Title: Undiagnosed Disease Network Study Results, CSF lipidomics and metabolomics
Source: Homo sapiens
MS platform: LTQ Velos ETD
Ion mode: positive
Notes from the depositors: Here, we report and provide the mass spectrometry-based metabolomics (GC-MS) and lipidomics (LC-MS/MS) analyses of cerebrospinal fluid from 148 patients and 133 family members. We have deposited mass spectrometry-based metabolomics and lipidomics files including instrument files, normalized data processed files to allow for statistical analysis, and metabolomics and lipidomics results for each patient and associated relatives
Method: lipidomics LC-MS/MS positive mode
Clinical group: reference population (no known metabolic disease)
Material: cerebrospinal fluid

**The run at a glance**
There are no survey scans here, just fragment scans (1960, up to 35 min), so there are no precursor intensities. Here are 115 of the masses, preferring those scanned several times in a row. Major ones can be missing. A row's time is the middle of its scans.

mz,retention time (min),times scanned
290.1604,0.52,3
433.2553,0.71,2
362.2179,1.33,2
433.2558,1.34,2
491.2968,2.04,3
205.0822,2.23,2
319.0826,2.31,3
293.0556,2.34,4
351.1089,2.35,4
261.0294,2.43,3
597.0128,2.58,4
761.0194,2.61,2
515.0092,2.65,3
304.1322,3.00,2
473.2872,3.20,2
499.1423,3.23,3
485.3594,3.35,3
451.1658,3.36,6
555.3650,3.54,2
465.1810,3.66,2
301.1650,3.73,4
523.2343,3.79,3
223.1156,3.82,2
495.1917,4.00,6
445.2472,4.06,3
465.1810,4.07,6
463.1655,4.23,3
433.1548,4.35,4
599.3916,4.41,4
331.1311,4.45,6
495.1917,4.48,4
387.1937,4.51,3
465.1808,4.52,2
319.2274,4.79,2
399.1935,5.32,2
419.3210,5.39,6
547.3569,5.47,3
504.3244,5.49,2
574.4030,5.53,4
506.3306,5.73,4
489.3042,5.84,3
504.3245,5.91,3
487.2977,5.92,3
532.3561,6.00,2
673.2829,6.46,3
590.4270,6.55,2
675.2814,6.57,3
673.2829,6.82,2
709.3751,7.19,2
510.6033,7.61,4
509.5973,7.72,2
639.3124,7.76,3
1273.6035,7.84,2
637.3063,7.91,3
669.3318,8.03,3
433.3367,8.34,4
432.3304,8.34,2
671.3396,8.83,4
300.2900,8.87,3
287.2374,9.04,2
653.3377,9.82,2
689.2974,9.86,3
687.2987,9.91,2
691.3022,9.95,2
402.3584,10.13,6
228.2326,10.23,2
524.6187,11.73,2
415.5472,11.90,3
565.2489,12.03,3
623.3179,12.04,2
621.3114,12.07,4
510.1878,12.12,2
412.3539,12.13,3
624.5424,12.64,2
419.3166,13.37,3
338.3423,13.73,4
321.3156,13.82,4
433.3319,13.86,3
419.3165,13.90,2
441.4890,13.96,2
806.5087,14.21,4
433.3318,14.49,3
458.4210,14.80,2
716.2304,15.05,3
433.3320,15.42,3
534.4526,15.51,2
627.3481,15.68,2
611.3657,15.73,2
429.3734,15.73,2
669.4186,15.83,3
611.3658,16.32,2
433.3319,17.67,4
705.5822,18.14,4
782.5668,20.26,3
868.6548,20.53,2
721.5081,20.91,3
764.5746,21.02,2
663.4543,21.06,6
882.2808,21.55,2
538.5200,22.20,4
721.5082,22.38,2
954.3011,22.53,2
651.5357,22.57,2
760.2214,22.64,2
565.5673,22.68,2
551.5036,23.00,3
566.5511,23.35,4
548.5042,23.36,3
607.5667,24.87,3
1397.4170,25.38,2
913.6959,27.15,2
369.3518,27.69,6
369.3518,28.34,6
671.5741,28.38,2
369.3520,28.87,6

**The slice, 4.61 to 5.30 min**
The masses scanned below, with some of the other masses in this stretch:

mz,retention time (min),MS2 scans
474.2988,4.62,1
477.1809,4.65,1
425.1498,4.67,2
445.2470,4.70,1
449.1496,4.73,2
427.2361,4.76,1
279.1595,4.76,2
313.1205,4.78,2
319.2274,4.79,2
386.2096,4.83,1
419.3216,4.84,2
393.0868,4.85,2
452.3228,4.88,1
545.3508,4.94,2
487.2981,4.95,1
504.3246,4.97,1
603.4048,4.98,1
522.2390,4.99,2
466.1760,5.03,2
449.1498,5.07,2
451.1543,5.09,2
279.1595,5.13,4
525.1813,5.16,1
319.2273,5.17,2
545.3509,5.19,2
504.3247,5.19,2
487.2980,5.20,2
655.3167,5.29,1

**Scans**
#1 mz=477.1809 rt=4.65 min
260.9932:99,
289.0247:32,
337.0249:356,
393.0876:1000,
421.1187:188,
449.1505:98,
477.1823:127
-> Precursor loses C4H8 to 421.1187. Candidate ion formulas, none certain: C21H35O8P2+, score 0.23.

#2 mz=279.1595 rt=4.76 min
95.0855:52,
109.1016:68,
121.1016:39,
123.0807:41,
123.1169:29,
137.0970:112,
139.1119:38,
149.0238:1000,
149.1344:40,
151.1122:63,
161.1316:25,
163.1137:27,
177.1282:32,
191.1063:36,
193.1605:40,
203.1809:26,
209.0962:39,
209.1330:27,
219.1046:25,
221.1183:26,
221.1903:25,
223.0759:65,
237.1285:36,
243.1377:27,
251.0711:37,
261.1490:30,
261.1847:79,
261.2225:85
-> Likely formula C16H22O4 ([M+H]+, ion C16H23O4+).
Peaks: 151.1122 C10H15O+ loss of C6H8O3; 149.0238 C8H5O3+ loss of C8H18O; 137.0970 C9H13O+ loss of C7H10O3; 123.0807 C8H11O+ loss of C8H12O3; 109.1016 C8H13+ loss of C8H10O4; 95.0855 C7H11+ loss of C9H12O4
Candidates for C16H22O4 [M+H]+, with the chance of each: Octyl hydrogen phthalate, CCCCCCCCOC(=O)c1ccccc1C(=O)O 0.16; Dibutyl phthalate, CCCCOC(=O)c1ccccc1C(=O)OCCCC 0.10; Diisobutyl phthalate, CC(C)COC(=O)c1ccccc1C(=O)OCC(C)C 0.09; MEHP, CCCCC(CC)COC(=O)c1ccccc1C(=O)O 0.04; not listed 0.61

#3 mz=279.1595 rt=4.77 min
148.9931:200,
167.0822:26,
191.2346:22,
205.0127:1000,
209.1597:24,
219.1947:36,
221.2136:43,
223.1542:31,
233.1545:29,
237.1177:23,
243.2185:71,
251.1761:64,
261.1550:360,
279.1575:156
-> Ion formula C16H23O4+; adduct and structure open. This scan alone may not settle the call. Some main peaks are unassigned, so the spectrum may be mixed.

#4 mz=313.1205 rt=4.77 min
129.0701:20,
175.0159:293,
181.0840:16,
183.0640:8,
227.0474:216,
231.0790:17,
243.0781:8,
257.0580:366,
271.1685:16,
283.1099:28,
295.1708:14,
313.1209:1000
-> Precursor loses C4H8 to 257.0580. Candidate ion formulas, none certain: C15H22O5P+, score 0.53; C20H18NaO2+, score 0.11. The first would be C15H21O5P as [M+H]+. Under C15H22O5P+: assigned product ions: 283.1099 C14H20O4P+, 257.0580 C11H14O5P+, 231.0790 C10H16O4P+, 227.0474 C10H12O4P+, 175.0159 C6H8O4P+, 129.0701 C10H9+.

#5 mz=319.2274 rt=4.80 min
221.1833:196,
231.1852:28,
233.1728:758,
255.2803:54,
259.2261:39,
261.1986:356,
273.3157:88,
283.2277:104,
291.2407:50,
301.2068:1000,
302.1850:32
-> Ion formula probably C20H31O3+. Some main peaks are unassigned, so the spectrum may be mixed.

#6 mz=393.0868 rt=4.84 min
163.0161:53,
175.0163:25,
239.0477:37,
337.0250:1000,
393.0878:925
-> Precursor loses C4H8 to 337.0250. Candidate ion formulas, none certain: C15H23O8P2+, score 0.35; C20H19NaO5P+, score 0.10.

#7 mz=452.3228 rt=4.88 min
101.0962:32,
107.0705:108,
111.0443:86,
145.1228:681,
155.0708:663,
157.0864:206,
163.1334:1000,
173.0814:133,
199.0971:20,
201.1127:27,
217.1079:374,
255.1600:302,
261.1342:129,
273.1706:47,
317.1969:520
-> Likely Bis[2-(2-butoxyethoxy)ethyl] hexandioate, CCCCOCCOCCOC(=O)CCCCC(=O)OCCOCCOCCCC (C22H42O8, [M+NH4]+).
Peaks: 217.1079 C10H17O5+; 173.0814 C8H13O4+; 163.1334 C8H19O3+; 157.0864 C8H13O3+; 155.0708 C8H11O3+; 145.1228 C8H17O2+; 111.0443 C6H7O2+; 107.0705 C4H11O3+
Candidates for C22H42O8 [M+NH4]+, with the chance of each: Bis[2-(2-butoxyethoxy)ethyl] hexandioate, CCCCOCCOCCOC(=O)CCCCC(=O)OCCOCCOCCCC 0.72; bis[2-[2-(2-methylpropoxy)ethoxy]ethyl] hexanedioate, CC(C)COCCOCCOC(=O)CCCCC(=O)OCCOCCOCC(C)C 0.07; bis[2-(2-butoxyethoxy)ethyl] 3-methylpentanedioate, CCCCOCCOCCOC(=O)CC(C)CC(=O)OCCOCCOCCCC 0.03; not listed 0.18

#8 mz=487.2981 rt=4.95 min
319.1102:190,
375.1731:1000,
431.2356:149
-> [M+H]+ of C29H43O4P; best candidate, uncertain: CC(C)(C)c1cc2c(c(C(C)(C)C)c1)OP(=O)(O)Oc1c(cc(C(C)(C)C)cc1C(C)(C)C)C2.
Peaks: 431.2356 C25H36O4P+ loss of C4H8; 375.1731 C21H28O4P+ loss of C8H16; 319.1102 C17H20O4P+ loss of C12H24
Candidates for C29H43O4P [M+H]+, with the chance of each: CC(C)(C)c1cc2c(c(C(C)(C)C)c1)OP(=O)(O)Oc1c(cc(C(C)(C)C)cc1C(C)(C)C)C2 0.54; CC(C)(C)c1ccc2c(C(C)(C)C)c1Cc1c(C(C)(C)C)ccc(c1C(C)(C)C)OP(=O)(O)O2 0.04; COP1(=O)Oc2c(cc(C(C)(C)C)cc2C(C)(C)C)-c2cc(C(C)(C)C)cc(C(C)(C)C)c2O1 0.04; CC(C)(C)c1cc2c(c(C(C)(C)C)c1)Cc1c(cc(C(C)(C)C)cc1C(C)(C)C)OP(=O)(O)O2 0.04; not listed 0.34

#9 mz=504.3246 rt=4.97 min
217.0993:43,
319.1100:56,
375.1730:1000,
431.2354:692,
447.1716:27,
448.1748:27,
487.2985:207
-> Comes out with scan 8, and the two masses fit one molecule, C29H43O4P, as [M+H]+ there and [M+NH4]+ here. The ion is then C29H47NO4P+.
Peaks: 487.2985 C29H44O4P+ loss of NH3; 431.2354 C25H36O4P+ loss of C4H11N; 375.1730 C21H28O4P+ loss of C8H19N; 319.1100 C17H20O4P+ loss of C12H27N; 217.0993 C10H18O3P+
Candidates for C29H43O4P [M+NH4]+, with the chance of each: CC(C)(C)c1cc2c(c(C(C)(C)C)c1)OP(=O)(O)Oc1c(cc(C(C)(C)C)cc1C(C)(C)C)C2 0.47; not listed 0.53

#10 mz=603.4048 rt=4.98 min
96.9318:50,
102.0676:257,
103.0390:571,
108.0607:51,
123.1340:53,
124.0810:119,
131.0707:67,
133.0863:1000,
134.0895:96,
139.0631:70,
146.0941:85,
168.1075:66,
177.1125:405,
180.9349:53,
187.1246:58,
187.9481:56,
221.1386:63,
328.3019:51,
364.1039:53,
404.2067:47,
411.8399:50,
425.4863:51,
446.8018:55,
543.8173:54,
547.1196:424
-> Fragments with one fitting formula: 131.0707 C6H11O3+, 103.0390 C4H7O3+.

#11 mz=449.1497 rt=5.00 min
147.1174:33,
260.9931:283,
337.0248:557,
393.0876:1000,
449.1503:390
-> Precursor loses C4H8 to 393.0876. Candidate ion formulas, none certain: C19H31O8P2+, score 0.26.

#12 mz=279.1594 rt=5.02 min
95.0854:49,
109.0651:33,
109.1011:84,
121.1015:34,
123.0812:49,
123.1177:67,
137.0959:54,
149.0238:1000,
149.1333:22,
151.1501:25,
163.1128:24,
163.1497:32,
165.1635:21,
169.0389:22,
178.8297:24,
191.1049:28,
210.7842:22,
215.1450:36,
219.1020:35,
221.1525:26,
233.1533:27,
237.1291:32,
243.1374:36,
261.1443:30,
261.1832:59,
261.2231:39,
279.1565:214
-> Likely formula C16H22O4 ([M+H]+, ion C16H23O4+). Likely class: Benzene and substituted derivatives.
Peaks: 279.1565 C16H23O4+ (precursor); 149.0238 C8H5O3+ loss of C8H18O; 137.0959 C9H13O+ loss of C7H10O3; 123.1177 C9H15+ loss of C7H8O4; 123.0812 C8H11O+ loss of C8H12O3; 109.1011 C8H13+ loss of C8H10O4; 95.0854 C7H11+ loss of C9H12O4

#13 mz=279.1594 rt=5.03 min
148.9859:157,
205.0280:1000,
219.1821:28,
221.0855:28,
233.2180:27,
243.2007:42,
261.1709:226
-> Ion formula C16H23O4+; adduct and structure open. This scan alone may not settle the call. Some main peaks are unassigned, so the spectrum may be mixed.

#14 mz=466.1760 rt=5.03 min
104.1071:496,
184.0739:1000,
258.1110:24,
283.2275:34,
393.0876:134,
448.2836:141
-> Fragments with one fitting formula: 104.1071 C5H14NO+. Candidate ion formulas, none certain: C19H34NO8P2+, score 0.09; C15H32NO15+, score 0.08.

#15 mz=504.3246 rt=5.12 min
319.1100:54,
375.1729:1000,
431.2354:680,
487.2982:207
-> Ion formula probably C29H47NO4P+.
Peaks: 487.2982 C29H44O4P+ loss of NH3; 431.2354 C25H36O4P+ loss of C4H11N; 375.1729 C21H28O4P+ loss of C8H19N; 319.1100 C17H20O4P+ loss of C12H27N
Candidates for C29H43O4P [M+NH4]+, with the chance of each: CC(C)(C)c1cc2c(c(C(C)(C)C)c1)OP(=O)(O)Oc1c(cc(C(C)(C)C)cc1C(C)(C)C)C2 0.47; not listed 0.53

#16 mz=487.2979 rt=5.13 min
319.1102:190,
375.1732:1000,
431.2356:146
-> [M+H]+ of C29H43O4P; best candidate, uncertain: CC(C)(C)c1cc2c(c(C(C)(C)C)c1)OP(=O)(O)Oc1c(cc(C(C)(C)C)cc1C(C)(C)C)C2.
Peaks: 431.2356 C25H36O4P+ loss of C4H8; 375.1732 C21H28O4P+ loss of C8H16; 319.1102 C17H20O4P+ loss of C12H24
Candidates for C29H43O4P [M+H]+, with the chance of each: CC(C)(C)c1cc2c(c(C(C)(C)C)c1)OP(=O)(O)Oc1c(cc(C(C)(C)C)cc1C(C)(C)C)C2 0.54; CC(C)(C)c1ccc2c(C(C)(C)C)c1Cc1c(C(C)(C)C)ccc(c1C(C)(C)C)OP(=O)(O)O2 0.04; COP1(=O)Oc2c(cc(C(C)(C)C)cc2C(C)(C)C)-c2cc(C(C)(C)C)cc(C(C)(C)C)c2O1 0.04; CC(C)(C)c1cc2c(c(C(C)(C)C)c1)Cc1c(cc(C(C)(C)C)cc1C(C)(C)C)OP(=O)(O)O2 0.04; not listed 0.34

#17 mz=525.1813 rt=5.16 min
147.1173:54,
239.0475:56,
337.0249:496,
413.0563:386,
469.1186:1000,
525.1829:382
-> Ion formula probably C25H35O8P2+.
Peaks: 525.1829 C25H35O8P2+ (precursor); 469.1186 C21H27O8P2+ loss of C4H8; 413.0563 C17H19O8P2+ loss of C8H16; 337.0249 C11H15O8P2+ loss of C14H20; 239.0475 C11H12O4P+; 147.1173 C11H15+
Candidates for C25H34O8P2 [M+H]+, with the chance of each: CC(C)(C)c1ccc(OP2(=O)OCC3(COP(=O)(Oc4ccccc4)OC3)CO2)c(C(C)(C)C)c1 (in silico) 0.13; not listed 0.87

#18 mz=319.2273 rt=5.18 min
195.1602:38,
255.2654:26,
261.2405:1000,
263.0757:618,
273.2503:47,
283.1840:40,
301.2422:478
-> Ion formula C20H31O3+; adduct and structure open. This scan alone may not settle the call. Some main peaks are unassigned, so the spectrum may be mixed.

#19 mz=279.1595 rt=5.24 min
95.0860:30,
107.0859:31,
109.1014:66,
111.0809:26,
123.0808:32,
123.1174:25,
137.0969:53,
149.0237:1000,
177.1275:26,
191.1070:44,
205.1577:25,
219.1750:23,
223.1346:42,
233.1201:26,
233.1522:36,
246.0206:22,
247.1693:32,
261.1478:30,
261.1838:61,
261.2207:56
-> Likely formula C16H22O4 ([M+H]+, ion C16H23O4+).
Peaks: 191.1070 C12H15O2+ loss of C4H8O2; 149.0237 C8H5O3+ loss of C8H18O; 137.0969 C9H13O+ loss of C7H10O3; 109.1014 C8H13+ loss of C8H10O4

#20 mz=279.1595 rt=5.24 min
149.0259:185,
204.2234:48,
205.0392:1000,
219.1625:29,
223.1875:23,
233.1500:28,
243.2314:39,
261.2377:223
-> Ion formula C16H23O4+; adduct and structure open. This scan alone may not settle the call. Some main peaks are unassigned, so the spectrum may be mixed.

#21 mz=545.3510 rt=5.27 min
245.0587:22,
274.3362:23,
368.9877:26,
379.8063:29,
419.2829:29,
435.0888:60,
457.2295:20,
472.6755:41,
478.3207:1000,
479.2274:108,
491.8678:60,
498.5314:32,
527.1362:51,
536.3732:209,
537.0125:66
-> Ion formula probably C31H50N2O4P+. This ion alone may not settle the call.

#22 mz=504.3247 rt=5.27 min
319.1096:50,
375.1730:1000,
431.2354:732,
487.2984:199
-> Comes out with scan 16, and the two masses fit one molecule, C29H43O4P, as [M+H]+ there and [M+NH4]+ here. That would make the ion C29H47NO4P+.
Peaks: 487.2984 C29H44O4P+ loss of NH3; 431.2354 C25H36O4P+ loss of C4H11N; 375.1730 C21H28O4P+ loss of C8H19N; 319.1096 C17H20O4P+ loss of C12H27N
Candidates for C29H43O4P [M+NH4]+, with the chance of each: CC(C)(C)c1cc2c(c(C(C)(C)C)c1)OP(=O)(O)Oc1c(cc(C(C)(C)C)cc1C(C)(C)C)C2 0.47; not listed 0.53

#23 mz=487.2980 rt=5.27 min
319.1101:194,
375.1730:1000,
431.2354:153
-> [M+H]+ of C29H43O4P; best candidate, uncertain: CC(C)(C)c1cc2c(c(C(C)(C)C)c1)OP(=O)(O)Oc1c(cc(C(C)(C)C)cc1C(C)(C)C)C2.
Peaks: 431.2354 C25H36O4P+ loss of C4H8; 375.1730 C21H28O4P+ loss of C8H16; 319.1101 C17H20O4P+ loss of C12H24
Candidates for C29H43O4P [M+H]+, with the chance of each: CC(C)(C)c1cc2c(c(C(C)(C)C)c1)OP(=O)(O)Oc1c(cc(C(C)(C)C)cc1C(C)(C)C)C2 0.54; CC(C)(C)c1ccc2c(C(C)(C)C)c1Cc1c(C(C)(C)C)ccc(c1C(C)(C)C)OP(=O)(O)O2 0.04; COP1(=O)Oc2c(cc(C(C)(C)C)cc2C(C)(C)C)-c2cc(C(C)(C)C)cc(C(C)(C)C)c2O1 0.04; CC(C)(C)c1cc2c(c(C(C)(C)C)c1)Cc1c(cc(C(C)(C)C)cc1C(C)(C)C)OP(=O)(O)O2 0.04; not listed 0.34

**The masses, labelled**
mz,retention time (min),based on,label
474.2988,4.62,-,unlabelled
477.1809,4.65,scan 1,unlabelled
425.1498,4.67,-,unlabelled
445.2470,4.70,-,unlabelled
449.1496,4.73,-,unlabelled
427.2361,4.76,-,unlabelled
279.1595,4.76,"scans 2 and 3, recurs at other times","probably C16H22O4 [M+H]+ (perhaps background, or a peak's tail)"
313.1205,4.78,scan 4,unlabelled
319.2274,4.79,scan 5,tentatively C20H31O3+ (the spectrum may be mixed)
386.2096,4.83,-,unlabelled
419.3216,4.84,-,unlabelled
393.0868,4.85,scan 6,unlabelled
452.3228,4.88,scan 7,"likely Bis[2-(2-butoxyethoxy)ethyl] hexandioate, C22H42O8 [M+NH4]+, usually a lab contaminant"
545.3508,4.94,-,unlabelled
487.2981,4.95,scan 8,"tentatively CC(C)(C)c1cc2c(c(C(C)(C)C)c1)OP(=O)(O)Oc1c(cc(C(C)(C)C)cc1C(C)(C)C)C2, C29H43O4P [M+H]+, usually a lab contaminant"
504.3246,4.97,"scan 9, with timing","probably [M+NH4]+ of the molecule that gives 487.2981 (C29H43O4P), usually a lab contaminant"
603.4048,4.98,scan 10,unlabelled
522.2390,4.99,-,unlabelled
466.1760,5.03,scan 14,unlabelled
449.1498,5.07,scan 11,unlabelled
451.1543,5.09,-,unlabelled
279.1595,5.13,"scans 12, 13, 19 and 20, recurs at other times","probably C16H22O4 [M+H]+ (perhaps background, or a peak's tail)"
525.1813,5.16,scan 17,tentatively C25H35O8P2+
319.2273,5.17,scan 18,probably C20H31O3+ (the spectrum may be mixed)
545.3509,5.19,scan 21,tentatively C31H50N2O4P+
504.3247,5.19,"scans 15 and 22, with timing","probably [M+NH4]+ of the molecule that gives 487.2980 (C29H43O4P), usually a lab contaminant"
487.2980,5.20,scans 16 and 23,"tentatively CC(C)(C)c1cc2c(c(C(C)(C)C)c1)OP(=O)(O)Oc1c(cc(C(C)(C)C)cc1C(C)(C)C)C2, C29H43O4P [M+H]+, usually a lab contaminant"
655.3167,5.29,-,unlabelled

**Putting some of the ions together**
- At 4.95 min, 2 masses probably come from one molecule, tentatively CC(C)(C)c1cc2c(c(C(C)(C)C)c1)OP(=O)(O)Oc1c(cc(C(C)(C)C)cc1C(C)(C)C)C2 (C29H43O4P), usually a lab contaminant: 487.2981 [M+H]+ and 504.3246 [M+NH4]+.
- At 5.20 min, 2 masses probably come from one molecule, tentatively CC(C)(C)c1cc2c(c(C(C)(C)C)c1)OP(=O)(O)Oc1c(cc(C(C)(C)C)cc1C(C)(C)C)C2 (C29H43O4P), usually a lab contaminant: 487.2980 [M+H]+ and 504.3247 [M+NH4]+.